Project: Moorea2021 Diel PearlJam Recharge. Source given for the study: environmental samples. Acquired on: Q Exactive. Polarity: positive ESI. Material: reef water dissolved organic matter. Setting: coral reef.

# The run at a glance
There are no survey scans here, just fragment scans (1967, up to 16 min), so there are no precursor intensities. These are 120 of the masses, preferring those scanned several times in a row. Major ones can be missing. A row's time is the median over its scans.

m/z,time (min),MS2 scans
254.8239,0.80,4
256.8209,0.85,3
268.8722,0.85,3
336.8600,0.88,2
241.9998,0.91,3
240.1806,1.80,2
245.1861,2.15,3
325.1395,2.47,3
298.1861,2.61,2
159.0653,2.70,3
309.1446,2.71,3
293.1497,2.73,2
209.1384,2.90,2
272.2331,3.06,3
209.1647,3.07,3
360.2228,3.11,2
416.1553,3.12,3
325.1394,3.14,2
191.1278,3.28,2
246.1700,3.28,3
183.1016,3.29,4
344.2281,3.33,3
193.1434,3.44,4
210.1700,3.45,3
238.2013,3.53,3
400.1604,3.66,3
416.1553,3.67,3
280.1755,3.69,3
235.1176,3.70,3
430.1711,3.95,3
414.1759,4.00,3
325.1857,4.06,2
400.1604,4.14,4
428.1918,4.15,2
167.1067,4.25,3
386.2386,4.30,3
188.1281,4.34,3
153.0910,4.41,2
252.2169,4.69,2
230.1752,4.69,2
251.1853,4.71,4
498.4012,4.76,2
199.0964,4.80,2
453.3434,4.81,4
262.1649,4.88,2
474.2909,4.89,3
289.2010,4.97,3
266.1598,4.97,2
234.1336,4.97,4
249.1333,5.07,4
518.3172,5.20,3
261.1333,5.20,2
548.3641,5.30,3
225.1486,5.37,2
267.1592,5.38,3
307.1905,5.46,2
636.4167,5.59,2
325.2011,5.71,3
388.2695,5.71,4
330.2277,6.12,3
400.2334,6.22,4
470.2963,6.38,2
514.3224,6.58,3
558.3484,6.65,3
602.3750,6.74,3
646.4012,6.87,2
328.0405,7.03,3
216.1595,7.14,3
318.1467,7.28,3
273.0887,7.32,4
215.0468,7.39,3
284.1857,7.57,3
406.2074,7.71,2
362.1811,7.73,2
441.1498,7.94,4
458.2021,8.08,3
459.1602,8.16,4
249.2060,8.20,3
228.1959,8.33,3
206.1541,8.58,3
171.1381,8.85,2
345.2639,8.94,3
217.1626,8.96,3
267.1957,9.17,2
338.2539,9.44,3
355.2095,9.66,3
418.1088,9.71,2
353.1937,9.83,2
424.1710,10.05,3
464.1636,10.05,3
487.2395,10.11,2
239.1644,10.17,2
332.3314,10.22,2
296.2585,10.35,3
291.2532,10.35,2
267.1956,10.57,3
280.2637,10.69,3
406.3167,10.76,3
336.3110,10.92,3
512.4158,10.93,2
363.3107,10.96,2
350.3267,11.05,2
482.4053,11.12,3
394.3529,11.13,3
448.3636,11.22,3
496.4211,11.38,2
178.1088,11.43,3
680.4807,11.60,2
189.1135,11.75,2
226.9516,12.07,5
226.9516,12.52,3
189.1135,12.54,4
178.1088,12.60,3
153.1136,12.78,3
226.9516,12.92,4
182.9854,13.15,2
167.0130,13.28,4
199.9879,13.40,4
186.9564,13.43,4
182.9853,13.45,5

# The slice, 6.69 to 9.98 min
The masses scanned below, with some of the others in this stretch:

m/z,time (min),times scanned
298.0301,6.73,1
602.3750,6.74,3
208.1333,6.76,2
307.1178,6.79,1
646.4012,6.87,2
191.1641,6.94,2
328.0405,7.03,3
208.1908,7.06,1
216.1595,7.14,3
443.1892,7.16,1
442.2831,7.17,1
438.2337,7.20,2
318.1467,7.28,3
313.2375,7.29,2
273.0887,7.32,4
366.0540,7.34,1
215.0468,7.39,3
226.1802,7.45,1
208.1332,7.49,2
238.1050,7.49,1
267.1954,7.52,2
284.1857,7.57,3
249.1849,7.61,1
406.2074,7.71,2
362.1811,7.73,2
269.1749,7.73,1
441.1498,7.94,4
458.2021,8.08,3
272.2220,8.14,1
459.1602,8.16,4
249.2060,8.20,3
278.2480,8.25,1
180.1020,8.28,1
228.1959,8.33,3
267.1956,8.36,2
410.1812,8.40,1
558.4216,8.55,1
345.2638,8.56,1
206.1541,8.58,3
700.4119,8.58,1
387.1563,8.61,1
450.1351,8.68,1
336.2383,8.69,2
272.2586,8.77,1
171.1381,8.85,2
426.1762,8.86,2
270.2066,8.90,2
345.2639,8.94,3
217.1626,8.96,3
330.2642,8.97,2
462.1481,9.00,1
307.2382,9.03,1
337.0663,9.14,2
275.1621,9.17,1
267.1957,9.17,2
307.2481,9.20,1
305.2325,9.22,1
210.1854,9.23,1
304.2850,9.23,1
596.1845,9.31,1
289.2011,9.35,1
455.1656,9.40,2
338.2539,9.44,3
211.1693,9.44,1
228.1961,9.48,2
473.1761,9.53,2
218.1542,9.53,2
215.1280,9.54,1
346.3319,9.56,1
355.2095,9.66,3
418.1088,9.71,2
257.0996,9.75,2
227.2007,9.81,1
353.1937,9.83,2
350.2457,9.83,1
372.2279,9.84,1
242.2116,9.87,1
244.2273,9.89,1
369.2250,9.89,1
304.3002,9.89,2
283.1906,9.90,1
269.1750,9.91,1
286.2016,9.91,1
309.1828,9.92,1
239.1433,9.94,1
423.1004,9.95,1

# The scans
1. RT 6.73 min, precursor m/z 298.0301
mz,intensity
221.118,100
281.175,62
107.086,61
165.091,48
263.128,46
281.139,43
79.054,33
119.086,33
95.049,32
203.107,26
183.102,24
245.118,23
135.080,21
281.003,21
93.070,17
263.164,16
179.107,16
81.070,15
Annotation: Neutral losses: NH3 to 281.003. Fragments with one fitting formula: 95.049 C6H7O+, 93.070 C7H9+, 81.070 C6H9+, 79.054 C6H7+.

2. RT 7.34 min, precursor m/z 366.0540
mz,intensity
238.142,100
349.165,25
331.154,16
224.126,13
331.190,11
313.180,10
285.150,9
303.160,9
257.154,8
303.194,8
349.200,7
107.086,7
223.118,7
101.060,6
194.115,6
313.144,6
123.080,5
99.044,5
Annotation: Fragments with one fitting formula: 123.080 C8H11O+, 107.086 C8H11+, 101.060 C5H9O2+, 99.044 C5H7O2+.

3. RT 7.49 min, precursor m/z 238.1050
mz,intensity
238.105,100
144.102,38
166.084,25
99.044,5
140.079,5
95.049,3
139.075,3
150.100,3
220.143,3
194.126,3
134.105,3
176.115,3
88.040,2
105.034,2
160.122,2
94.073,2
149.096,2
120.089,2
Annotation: Tentative composition C10H17NNaO4+.
Peak formulas, by exact mass: m/z 238.105 precursor; m/z 166.084 C7H13NNaO2+; m/z 149.096 C10H13O+; m/z 144.102 C7H14NO2+; m/z 139.075 C8H11O2+; m/z 105.034 C7H5O+; m/z 99.044 C5H7O2+; m/z 95.049 C6H7O+; m/z 88.040 C3H6NO2+

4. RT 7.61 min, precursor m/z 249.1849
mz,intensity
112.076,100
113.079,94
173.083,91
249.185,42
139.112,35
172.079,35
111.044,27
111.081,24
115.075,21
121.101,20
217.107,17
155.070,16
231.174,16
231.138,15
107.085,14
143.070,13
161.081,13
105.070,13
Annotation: Tentative composition C16H25O2+. Some main peaks are unassigned, so the spectrum may be mixed.

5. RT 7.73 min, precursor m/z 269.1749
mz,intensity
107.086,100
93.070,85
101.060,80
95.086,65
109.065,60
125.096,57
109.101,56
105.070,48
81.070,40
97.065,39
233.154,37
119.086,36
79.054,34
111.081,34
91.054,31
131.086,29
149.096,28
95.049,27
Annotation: C15H25O4+; most likely C15H24O4 as [M+H]+. No structure assigned.
Peak formulas, by exact mass: m/z 233.154 C15H21O2+; m/z 149.096 C10H13O+; m/z 131.086 C10H11+; m/z 125.096 C8H13O+; m/z 119.086 C9H11+; m/z 111.081 C7H11O+; m/z 109.101 C8H13+; m/z 109.065 C7H9O+; m/z 107.086 C8H11+; m/z 105.070 C8H9+; m/z 101.060 C5H9O2+; m/z 97.065 C6H9O+; m/z 95.086 C7H11+; m/z 95.049 C6H7O+; m/z 93.070 C7H9+; m/z 91.054 C7H7+; m/z 81.070 C6H9+; m/z 79.054 C6H7+

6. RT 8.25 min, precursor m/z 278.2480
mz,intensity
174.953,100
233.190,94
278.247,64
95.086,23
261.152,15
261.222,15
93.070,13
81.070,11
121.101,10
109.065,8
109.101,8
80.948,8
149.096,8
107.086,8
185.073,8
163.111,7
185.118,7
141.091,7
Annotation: The ion is C18H32NO+.
Peak formulas, by exact mass: m/z 278.247 precursor; m/z 261.222 C18H29O+; m/z 233.190 C16H25O+; m/z 163.111 C11H15O+; m/z 149.096 C10H13O+; m/z 121.101 C9H13+; m/z 109.101 C8H13+; m/z 109.065 C7H9O+; m/z 107.086 C8H11+; m/z 95.086 C7H11+; m/z 93.070 C7H9+; m/z 81.070 C6H9+

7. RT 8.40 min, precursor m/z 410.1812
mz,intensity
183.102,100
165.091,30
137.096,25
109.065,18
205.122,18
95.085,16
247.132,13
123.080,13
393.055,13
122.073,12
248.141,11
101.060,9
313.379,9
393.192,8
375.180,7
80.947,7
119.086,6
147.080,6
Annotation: Tentative composition C20H28NO8+.
Peak formulas, by exact mass: m/z 248.141 C15H20O3+•; m/z 205.122 C13H17O2+; m/z 183.102 C10H15O3+; m/z 165.091 C10H13O2+; m/z 147.080 C10H11O+; m/z 137.096 C9H13O+; m/z 123.080 C8H11O+; m/z 122.073 C8H10O+•; m/z 119.086 C9H11+; m/z 109.065 C7H9O+; m/z 101.060 C5H9O2+; m/z 95.085 C7H11+

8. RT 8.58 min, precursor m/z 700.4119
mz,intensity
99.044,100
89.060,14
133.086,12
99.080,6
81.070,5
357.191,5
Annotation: C32H62NO15+; most likely C32H58O15 as [M+NH4]+. No structure assigned. Likely class: Carboxylic acids and derivatives.
Peak formulas, by exact mass: m/z 357.191 C18H29O7+; m/z 133.086 C6H13O3+; m/z 99.080 C6H11O+; m/z 99.044 C5H7O2+; m/z 89.060 C4H9O2+; m/z 81.070 C6H9+

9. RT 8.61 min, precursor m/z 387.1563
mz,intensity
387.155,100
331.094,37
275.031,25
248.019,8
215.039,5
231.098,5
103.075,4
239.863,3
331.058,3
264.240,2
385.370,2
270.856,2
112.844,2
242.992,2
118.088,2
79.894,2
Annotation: Neutral losses: C4H8 to 331.094. Fragments with one fitting formula: 103.075 C5H11O2+.

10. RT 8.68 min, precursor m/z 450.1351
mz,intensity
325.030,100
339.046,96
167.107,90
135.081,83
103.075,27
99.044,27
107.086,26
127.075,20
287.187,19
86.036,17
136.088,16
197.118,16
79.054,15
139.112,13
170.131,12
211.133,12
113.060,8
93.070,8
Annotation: Fragments with one fitting formula: 167.107 C10H15O2+, 139.112 C9H15O+, 135.081 C9H11O+, 127.075 C7H11O2+, 113.060 C6H9O2+, 107.086 C8H11+, 103.075 C5H11O2+, 99.044 C5H7O2+, 93.070 C7H9+, 79.054 C6H7+.

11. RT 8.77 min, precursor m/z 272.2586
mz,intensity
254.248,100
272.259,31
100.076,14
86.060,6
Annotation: C16H34NO2+; most likely C16H33NO2 as [M+H]+. No structure assigned.
Peak formulas, by exact mass: m/z 272.259 precursor; m/z 254.248 C16H32NO+; m/z 100.076 C5H10NO+; m/z 86.060 C4H8NO+
Structure candidates for C16H33NO2 [M+H]+, most likely first: CCCCCCCCCCCCN1CCOC(O)C1 (in silico), p=11%; something else, p=89%

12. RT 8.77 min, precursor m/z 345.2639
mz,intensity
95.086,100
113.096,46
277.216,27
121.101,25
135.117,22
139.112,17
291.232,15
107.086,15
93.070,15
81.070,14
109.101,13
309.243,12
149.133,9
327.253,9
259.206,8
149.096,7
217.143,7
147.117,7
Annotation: A weak lead: FA 18:1;O3 methyl ester, C19H36O5, [M+H]+.
Peak formulas, by exact mass: m/z 327.253 C19H35O4+; m/z 309.243 C19H33O3+; m/z 291.232 C19H31O2+; m/z 277.216 C18H29O2+; m/z 259.206 C18H27O+; m/z 217.143 C11H21O4+; m/z 149.133 C11H17+; m/z 149.096 C10H13O+; m/z 147.117 C11H15+; m/z 139.112 C9H15O+; m/z 135.117 C10H15+; m/z 121.101 C9H13+; m/z 113.096 C7H13O+; m/z 109.101 C8H13+; m/z 107.086 C8H11+; m/z 95.086 C7H11+; m/z 93.070 C7H9+; m/z 81.070 C6H9+

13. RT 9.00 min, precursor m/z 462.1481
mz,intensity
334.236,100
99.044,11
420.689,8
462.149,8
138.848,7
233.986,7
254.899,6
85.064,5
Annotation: Fragments with one fitting formula: 99.044 C5H7O2+, 85.064 C5H9O+.

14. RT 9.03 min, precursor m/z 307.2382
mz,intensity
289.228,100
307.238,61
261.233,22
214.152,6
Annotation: The ion is C18H31N2O2+.
Peak formulas, by exact mass: m/z 307.238 precursor; m/z 289.228 C18H29N2O+; m/z 261.233 C17H29N2+

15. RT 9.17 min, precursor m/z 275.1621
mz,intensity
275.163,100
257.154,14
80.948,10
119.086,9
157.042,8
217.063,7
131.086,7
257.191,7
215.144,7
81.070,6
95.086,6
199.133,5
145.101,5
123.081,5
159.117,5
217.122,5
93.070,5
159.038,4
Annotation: The ion is C15H24NaO3+. This ion alone may not settle the call.
Peak formulas, by exact mass: m/z 275.163 precursor; m/z 215.144 C15H19O+; m/z 199.133 C11H19O3+; m/z 159.117 C12H15+; m/z 145.101 C11H13+; m/z 131.086 C10H11+; m/z 123.081 C8H11O+; m/z 119.086 C9H11+; m/z 95.086 C7H11+; m/z 93.070 C7H9+; m/z 81.070 C6H9+

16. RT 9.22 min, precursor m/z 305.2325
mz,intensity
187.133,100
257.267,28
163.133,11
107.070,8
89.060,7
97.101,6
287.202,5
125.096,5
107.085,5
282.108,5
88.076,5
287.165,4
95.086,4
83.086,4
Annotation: C16H33O5+; most likely C16H32O5 as [M+H]+. No structure assigned.
Peak formulas, by exact mass: m/z 187.133 C10H19O3+; m/z 163.133 C8H19O3+; m/z 125.096 C8H13O+; m/z 107.085 C8H11+; m/z 107.070 C4H11O3+; m/z 97.101 C7H13+; m/z 95.086 C7H11+; m/z 89.060 C4H9O2+; m/z 83.086 C6H11+
Structure candidates for C16H32O5 [M+H]+, most likely first: CCCCOCCOCCOC(=O)CCCCCCCO (in silico), p=13%; something else, p=87%

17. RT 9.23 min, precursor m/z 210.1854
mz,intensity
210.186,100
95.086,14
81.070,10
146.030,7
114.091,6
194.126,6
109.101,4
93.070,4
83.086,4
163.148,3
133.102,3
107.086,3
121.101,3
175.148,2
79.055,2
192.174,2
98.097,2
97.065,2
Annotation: The ion is C13H24NO+.
Peak formulas, by exact mass: m/z 210.186 precursor; m/z 192.174 C13H22N+; m/z 175.148 C13H19+; m/z 163.148 C12H19+; m/z 133.102 C10H13+; m/z 121.101 C9H13+; m/z 114.091 C6H12NO+; m/z 109.101 C8H13+; m/z 107.086 C8H11+; m/z 98.097 C6H12N+; m/z 97.065 C6H9O+; m/z 95.086 C7H11+; m/z 93.070 C7H9+; m/z 83.086 C6H11+; m/z 81.070 C6H9+; m/z 79.055 C6H7+

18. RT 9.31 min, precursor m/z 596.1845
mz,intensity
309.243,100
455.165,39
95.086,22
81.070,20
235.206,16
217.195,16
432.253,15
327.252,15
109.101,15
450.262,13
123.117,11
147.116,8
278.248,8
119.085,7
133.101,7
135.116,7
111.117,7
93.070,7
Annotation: Neutral losses: C2H8NO4P to 455.165. Fragments with one fitting formula: 123.117 C9H15+, 119.085 C9H11+, 111.117 C8H15+, 109.101 C8H13+, 95.086 C7H11+, 93.070 C7H9+, 81.070 C6H9+.

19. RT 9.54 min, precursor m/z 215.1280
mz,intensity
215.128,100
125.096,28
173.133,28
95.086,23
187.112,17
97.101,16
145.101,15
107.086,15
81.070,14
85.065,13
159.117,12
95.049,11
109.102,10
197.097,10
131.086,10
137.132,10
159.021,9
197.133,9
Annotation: The ion is C11H19O4+. A better scan would help confirm this.
Peak formulas, by exact mass: m/z 215.128 precursor; m/z 137.132 C10H17+; m/z 131.086 C10H11+; m/z 125.096 C8H13O+; m/z 109.102 C8H13+; m/z 107.086 C8H11+; m/z 97.101 C7H13+; m/z 95.086 C7H11+; m/z 95.049 C6H7O+; m/z 85.065 C5H9O+; m/z 81.070 C6H9+

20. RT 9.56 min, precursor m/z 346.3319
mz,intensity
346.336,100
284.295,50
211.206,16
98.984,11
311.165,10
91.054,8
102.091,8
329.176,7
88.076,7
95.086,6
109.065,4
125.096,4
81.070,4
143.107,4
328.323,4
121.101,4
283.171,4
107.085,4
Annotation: Candidate ion formulas, none certain: C20H44NO3+, score 0.78. The first would be C20H43NO3 as [M+H]+. Assuming C20H44NO3+: fragments: 284.295 C18H38NO+, 143.107 C8H15O2+, 125.096 C8H13O+, 121.101 C9H13+, 109.065 C7H9O+, 107.085 C8H11+, 102.091 C5H12NO+, 95.086 C7H11+, 91.054 C7H7+, 88.076 C4H10NO+, 81.070 C6H9+.

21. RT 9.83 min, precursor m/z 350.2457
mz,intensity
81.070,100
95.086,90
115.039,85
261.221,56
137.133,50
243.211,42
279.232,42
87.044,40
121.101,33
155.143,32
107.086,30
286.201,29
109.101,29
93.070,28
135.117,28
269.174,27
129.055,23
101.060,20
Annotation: Candidate ion formulas, none certain: C17H37NO4P+, score 0.10. Fragments with one fitting formula: 155.143 C10H19O+, 137.133 C10H17+, 135.117 C10H15+, 129.055 C6H9O3+, 121.101 C9H13+, 115.039 C5H7O3+, 109.101 C8H13+, 107.086 C8H11+, 101.060 C5H9O2+, 95.086 C7H11+, 93.070 C7H9+, 87.044 C4H7O2+, 81.070 C6H9+.

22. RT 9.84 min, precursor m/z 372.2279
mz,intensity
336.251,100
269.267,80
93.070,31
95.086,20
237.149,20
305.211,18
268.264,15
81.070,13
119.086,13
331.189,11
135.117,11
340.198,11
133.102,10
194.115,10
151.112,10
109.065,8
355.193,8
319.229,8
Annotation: Neutral losses: HCl to 336.251. Fragments with one fitting formula: 151.112 C10H15O+, 135.117 C10H15+, 133.102 C10H13+, 119.086 C9H11+, 109.065 C7H9O+, 95.086 C7H11+, 93.070 C7H9+, 81.070 C6H9+.

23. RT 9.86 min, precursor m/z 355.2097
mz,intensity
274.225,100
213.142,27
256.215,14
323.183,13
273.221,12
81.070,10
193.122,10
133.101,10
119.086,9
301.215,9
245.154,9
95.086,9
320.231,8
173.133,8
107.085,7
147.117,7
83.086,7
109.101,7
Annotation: Neutral losses: CH4O to 323.183. Fragments with one fitting formula: 173.133 C13H17+, 147.117 C11H15+, 133.101 C10H13+, 119.086 C9H11+, 109.101 C8H13+, 107.085 C8H11+, 95.086 C7H11+, 83.086 C6H11+, 81.070 C6H9+.

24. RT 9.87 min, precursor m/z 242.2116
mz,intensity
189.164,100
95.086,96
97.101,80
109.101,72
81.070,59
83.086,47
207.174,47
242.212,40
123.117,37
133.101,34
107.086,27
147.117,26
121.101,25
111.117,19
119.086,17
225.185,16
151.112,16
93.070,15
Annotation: The ion is C14H28NO2+.
Peak formulas, by exact mass: m/z 242.212 precursor; m/z 225.185 C14H25O2+; m/z 207.174 C14H23O+; m/z 189.164 C14H21+; m/z 147.117 C11H15+; m/z 133.101 C10H13+; m/z 123.117 C9H15+; m/z 121.101 C9H13+; m/z 119.086 C9H11+; m/z 111.117 C8H15+; m/z 109.101 C8H13+; m/z 107.086 C8H11+; m/z 97.101 C7H13+; m/z 95.086 C7H11+; m/z 93.070 C7H9+; m/z 83.086 C6H11+; m/z 81.070 C6H9+

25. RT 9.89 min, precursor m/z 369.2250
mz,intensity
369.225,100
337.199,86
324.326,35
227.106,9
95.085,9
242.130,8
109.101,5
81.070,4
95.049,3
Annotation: C18H34NaO6+; most likely C18H34O6 as [M+Na]+. No structure assigned.
Peak formulas, by exact mass: m/z 369.225 precursor; m/z 337.199 C17H30NaO5+; m/z 109.101 C8H13+; m/z 95.085 C7H11+; m/z 95.049 C6H7O+; m/z 81.070 C6H9+

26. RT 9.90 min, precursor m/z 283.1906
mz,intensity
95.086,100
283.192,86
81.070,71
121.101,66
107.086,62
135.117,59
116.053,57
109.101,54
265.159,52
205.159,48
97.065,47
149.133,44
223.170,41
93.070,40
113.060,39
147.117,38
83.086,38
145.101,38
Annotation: The ion is C16H27O4+.
Peak formulas, by exact mass: m/z 283.192 precursor; m/z 223.170 C14H23O2+; m/z 205.159 C14H21O+; m/z 149.133 C11H17+; m/z 147.117 C11H15+; m/z 145.101 C11H13+; m/z 135.117 C10H15+; m/z 121.101 C9H13+; m/z 113.060 C6H9O2+; m/z 109.101 C8H13+; m/z 107.086 C8H11+; m/z 97.065 C6H9O+; m/z 95.086 C7H11+; m/z 93.070 C7H9+; m/z 83.086 C6H11+; m/z 81.070 C6H9+

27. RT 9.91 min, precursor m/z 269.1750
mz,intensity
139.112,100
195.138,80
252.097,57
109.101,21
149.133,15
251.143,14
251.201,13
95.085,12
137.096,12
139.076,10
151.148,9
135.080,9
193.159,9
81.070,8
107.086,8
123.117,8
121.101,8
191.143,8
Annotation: C15H25O4+; most likely C15H24O4 as [M+H]+. No structure assigned.
Peak formulas, by exact mass: m/z 195.138 C12H19O2+; m/z 193.159 C13H21O+; m/z 191.143 C13H19O+; m/z 151.148 C11H19+; m/z 149.133 C11H17+; m/z 139.112 C9H15O+; m/z 139.076 C8H11O2+; m/z 137.096 C9H13O+; m/z 135.080 C9H11O+; m/z 123.117 C9H15+; m/z 121.101 C9H13+; m/z 109.101 C8H13+; m/z 107.086 C8H11+; m/z 95.085 C7H11+; m/z 81.070 C6H9+

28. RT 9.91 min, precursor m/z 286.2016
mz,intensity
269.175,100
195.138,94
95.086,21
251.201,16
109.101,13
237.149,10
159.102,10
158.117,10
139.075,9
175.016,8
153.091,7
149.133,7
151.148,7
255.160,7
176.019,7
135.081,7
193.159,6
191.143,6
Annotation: Comes out with scan 27, and the two masses fit one molecule, C15H24O4, as [M+H]+ there and [M+NH4]+ here. That would make the ion C15H28NO4+.
Peak formulas, by exact mass: m/z 269.175 C15H25O4+; m/z 255.160 C14H23O4+; m/z 237.149 C14H21O3+; m/z 195.138 C12H19O2+; m/z 193.159 C13H21O+; m/z 191.143 C13H19O+; m/z 159.102 C8H15O3+; m/z 158.117 C8H16NO2+; m/z 153.091 C9H13O2+; m/z 151.148 C11H19+; m/z 149.133 C11H17+; m/z 139.075 C8H11O2+; m/z 135.081 C9H11O+; m/z 109.101 C8H13+; m/z 95.086 C7H11+

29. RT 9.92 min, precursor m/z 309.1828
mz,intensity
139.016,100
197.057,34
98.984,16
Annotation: Tentative composition C14H30O5P+.
Peak formulas, by exact mass: m/z 197.057 C6H14O5P+; m/z 139.016 C3H8O4P+; m/z 98.984 H4O4P+

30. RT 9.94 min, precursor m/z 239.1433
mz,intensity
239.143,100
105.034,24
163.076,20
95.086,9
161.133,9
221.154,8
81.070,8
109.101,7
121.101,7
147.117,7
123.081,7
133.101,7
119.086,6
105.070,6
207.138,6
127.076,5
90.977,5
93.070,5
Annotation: Tentative composition C17H19O+.
Peak formulas, by exact mass: m/z 239.143 precursor; m/z 147.117 C11H15+; m/z 133.101 C10H13+; m/z 123.081 C8H11O+; m/z 121.101 C9H13+; m/z 119.086 C9H11+; m/z 109.101 C8H13+; m/z 105.070 C8H9+; m/z 105.034 C7H5O+; m/z 95.086 C7H11+; m/z 93.070 C7H9+; m/z 81.070 C6H9+

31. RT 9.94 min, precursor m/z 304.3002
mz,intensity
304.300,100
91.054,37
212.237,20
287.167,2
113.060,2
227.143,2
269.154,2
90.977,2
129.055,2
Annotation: [M]+ of C21H38N: Benzododecinium, CCCCCCCCCCCC[N+](C)(C)Cc1ccccc1, or an isomer much like it. Likely class: Benzene and substituted derivatives.
Peak formulas, by exact mass: m/z 304.300 precursor; m/z 212.237 C14H30N+; m/z 91.054 C7H7+

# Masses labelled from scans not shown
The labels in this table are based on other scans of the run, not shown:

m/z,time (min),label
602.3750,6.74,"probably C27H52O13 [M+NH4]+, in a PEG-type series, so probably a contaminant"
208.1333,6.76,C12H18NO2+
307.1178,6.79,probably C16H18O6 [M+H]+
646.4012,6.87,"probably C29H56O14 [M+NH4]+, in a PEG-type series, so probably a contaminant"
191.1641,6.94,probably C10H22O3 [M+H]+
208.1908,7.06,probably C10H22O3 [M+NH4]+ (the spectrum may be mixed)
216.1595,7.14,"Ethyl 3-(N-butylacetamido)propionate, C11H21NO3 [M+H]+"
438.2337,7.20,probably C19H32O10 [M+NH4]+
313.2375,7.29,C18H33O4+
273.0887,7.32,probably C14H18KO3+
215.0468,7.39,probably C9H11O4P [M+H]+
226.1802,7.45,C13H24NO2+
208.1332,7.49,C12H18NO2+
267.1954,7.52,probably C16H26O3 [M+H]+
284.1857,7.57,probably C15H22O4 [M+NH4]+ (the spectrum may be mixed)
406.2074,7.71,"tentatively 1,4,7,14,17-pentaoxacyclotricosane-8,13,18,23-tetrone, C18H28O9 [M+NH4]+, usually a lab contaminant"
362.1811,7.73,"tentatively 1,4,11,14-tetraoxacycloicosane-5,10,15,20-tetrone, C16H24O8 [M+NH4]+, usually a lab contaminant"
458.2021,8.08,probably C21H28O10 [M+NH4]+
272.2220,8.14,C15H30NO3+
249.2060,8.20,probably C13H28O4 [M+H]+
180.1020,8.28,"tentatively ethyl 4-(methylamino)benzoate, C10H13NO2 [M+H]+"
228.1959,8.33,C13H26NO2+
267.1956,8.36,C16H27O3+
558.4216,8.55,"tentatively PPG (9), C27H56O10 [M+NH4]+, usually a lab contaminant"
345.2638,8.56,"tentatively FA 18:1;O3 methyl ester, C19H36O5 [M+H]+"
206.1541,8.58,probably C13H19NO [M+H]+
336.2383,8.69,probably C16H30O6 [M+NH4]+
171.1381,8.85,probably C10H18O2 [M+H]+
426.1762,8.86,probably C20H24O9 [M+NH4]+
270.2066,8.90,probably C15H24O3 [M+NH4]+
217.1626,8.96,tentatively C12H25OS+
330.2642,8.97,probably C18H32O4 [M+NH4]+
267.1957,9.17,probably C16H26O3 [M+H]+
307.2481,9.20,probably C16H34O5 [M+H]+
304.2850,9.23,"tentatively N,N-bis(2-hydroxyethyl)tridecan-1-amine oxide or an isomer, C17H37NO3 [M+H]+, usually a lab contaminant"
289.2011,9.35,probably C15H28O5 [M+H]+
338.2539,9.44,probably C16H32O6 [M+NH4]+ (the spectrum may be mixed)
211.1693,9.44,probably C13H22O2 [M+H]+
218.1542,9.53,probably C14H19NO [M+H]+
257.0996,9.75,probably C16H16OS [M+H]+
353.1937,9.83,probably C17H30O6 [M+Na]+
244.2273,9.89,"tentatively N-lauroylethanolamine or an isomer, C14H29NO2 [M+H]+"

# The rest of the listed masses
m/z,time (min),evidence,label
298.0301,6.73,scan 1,not assigned
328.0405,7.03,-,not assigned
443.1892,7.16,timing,probably [M+Na]+ of the molecule that gives 438.2337 (C19H32O10)
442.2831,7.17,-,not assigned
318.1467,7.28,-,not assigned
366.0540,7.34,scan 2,not assigned
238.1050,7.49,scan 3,tentatively C10H17NNaO4+
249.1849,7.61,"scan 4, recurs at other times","tentatively C16H25O2+ (the spectrum may be mixed) (perhaps background, or a peak's tail)"
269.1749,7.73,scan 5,probably C15H24O4 [M+H]+
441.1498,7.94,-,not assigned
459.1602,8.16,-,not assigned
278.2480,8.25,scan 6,C18H32NO+
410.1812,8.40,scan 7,tentatively C20H28NO8+
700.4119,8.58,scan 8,probably C32H58O15 [M+NH4]+
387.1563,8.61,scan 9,not assigned
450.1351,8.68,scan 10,not assigned
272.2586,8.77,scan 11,probably C16H33NO2 [M+H]+
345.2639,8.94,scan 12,"tentatively FA 18:1;O3 methyl ester, C19H36O5 [M+H]+"
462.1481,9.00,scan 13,not assigned
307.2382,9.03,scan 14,C18H31N2O2+
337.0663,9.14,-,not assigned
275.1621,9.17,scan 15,probably C15H24NaO3+
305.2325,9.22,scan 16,probably C16H32O5 [M+H]+
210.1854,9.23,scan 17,C13H24NO+
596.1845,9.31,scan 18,not assigned
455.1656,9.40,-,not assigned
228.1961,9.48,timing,probably [M+NH4]+ of the molecule that gives 211.1693 (C13H22O2)
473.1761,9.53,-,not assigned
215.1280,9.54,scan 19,probably C11H19O4+
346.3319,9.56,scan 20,not assigned
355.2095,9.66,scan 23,not assigned
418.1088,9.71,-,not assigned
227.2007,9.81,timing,probably [M+H-NH3]+ of the molecule that gives 244.2273 (tentatively N-lauroylethanolamine or an isomer)
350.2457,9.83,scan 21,not assigned
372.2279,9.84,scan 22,not assigned
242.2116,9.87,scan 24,C14H28NO2+
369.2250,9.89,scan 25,probably C18H34O6 [M+Na]+
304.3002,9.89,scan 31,"Benzododecinium or an isomer, C21H38N [M]+, usually a lab contaminant"
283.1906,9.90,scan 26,C16H27O4+
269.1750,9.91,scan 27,probably C15H24O4 [M+H]+
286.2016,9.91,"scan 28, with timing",probably [M+NH4]+ of the molecule that gives 269.1750 (C15H24O4)
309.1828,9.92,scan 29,tentatively C14H30O5P+
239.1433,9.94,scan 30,tentatively C17H19O+
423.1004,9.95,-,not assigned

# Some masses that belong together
- At 7.20 min, 2 masses probably come from one molecule, C19H32O10: 438.2337 [M+NH4]+ and 443.1892 [M+Na]+.
- At 9.44 min, 2 masses probably come from one molecule, C13H22O2: 211.1693 [M+H]+ and 228.1961 [M+NH4]+.
- At 9.89 min, 2 masses probably come from one molecule, tentatively N-lauroylethanolamine or an isomer (C14H29NO2): 244.2273 [M+H]+ and 227.2007 [M+H-NH3]+.
- At 9.91 min, 2 masses probably come from one molecule, C15H24O4: 269.1750 [M+H]+ and 286.2016 [M+NH4]+.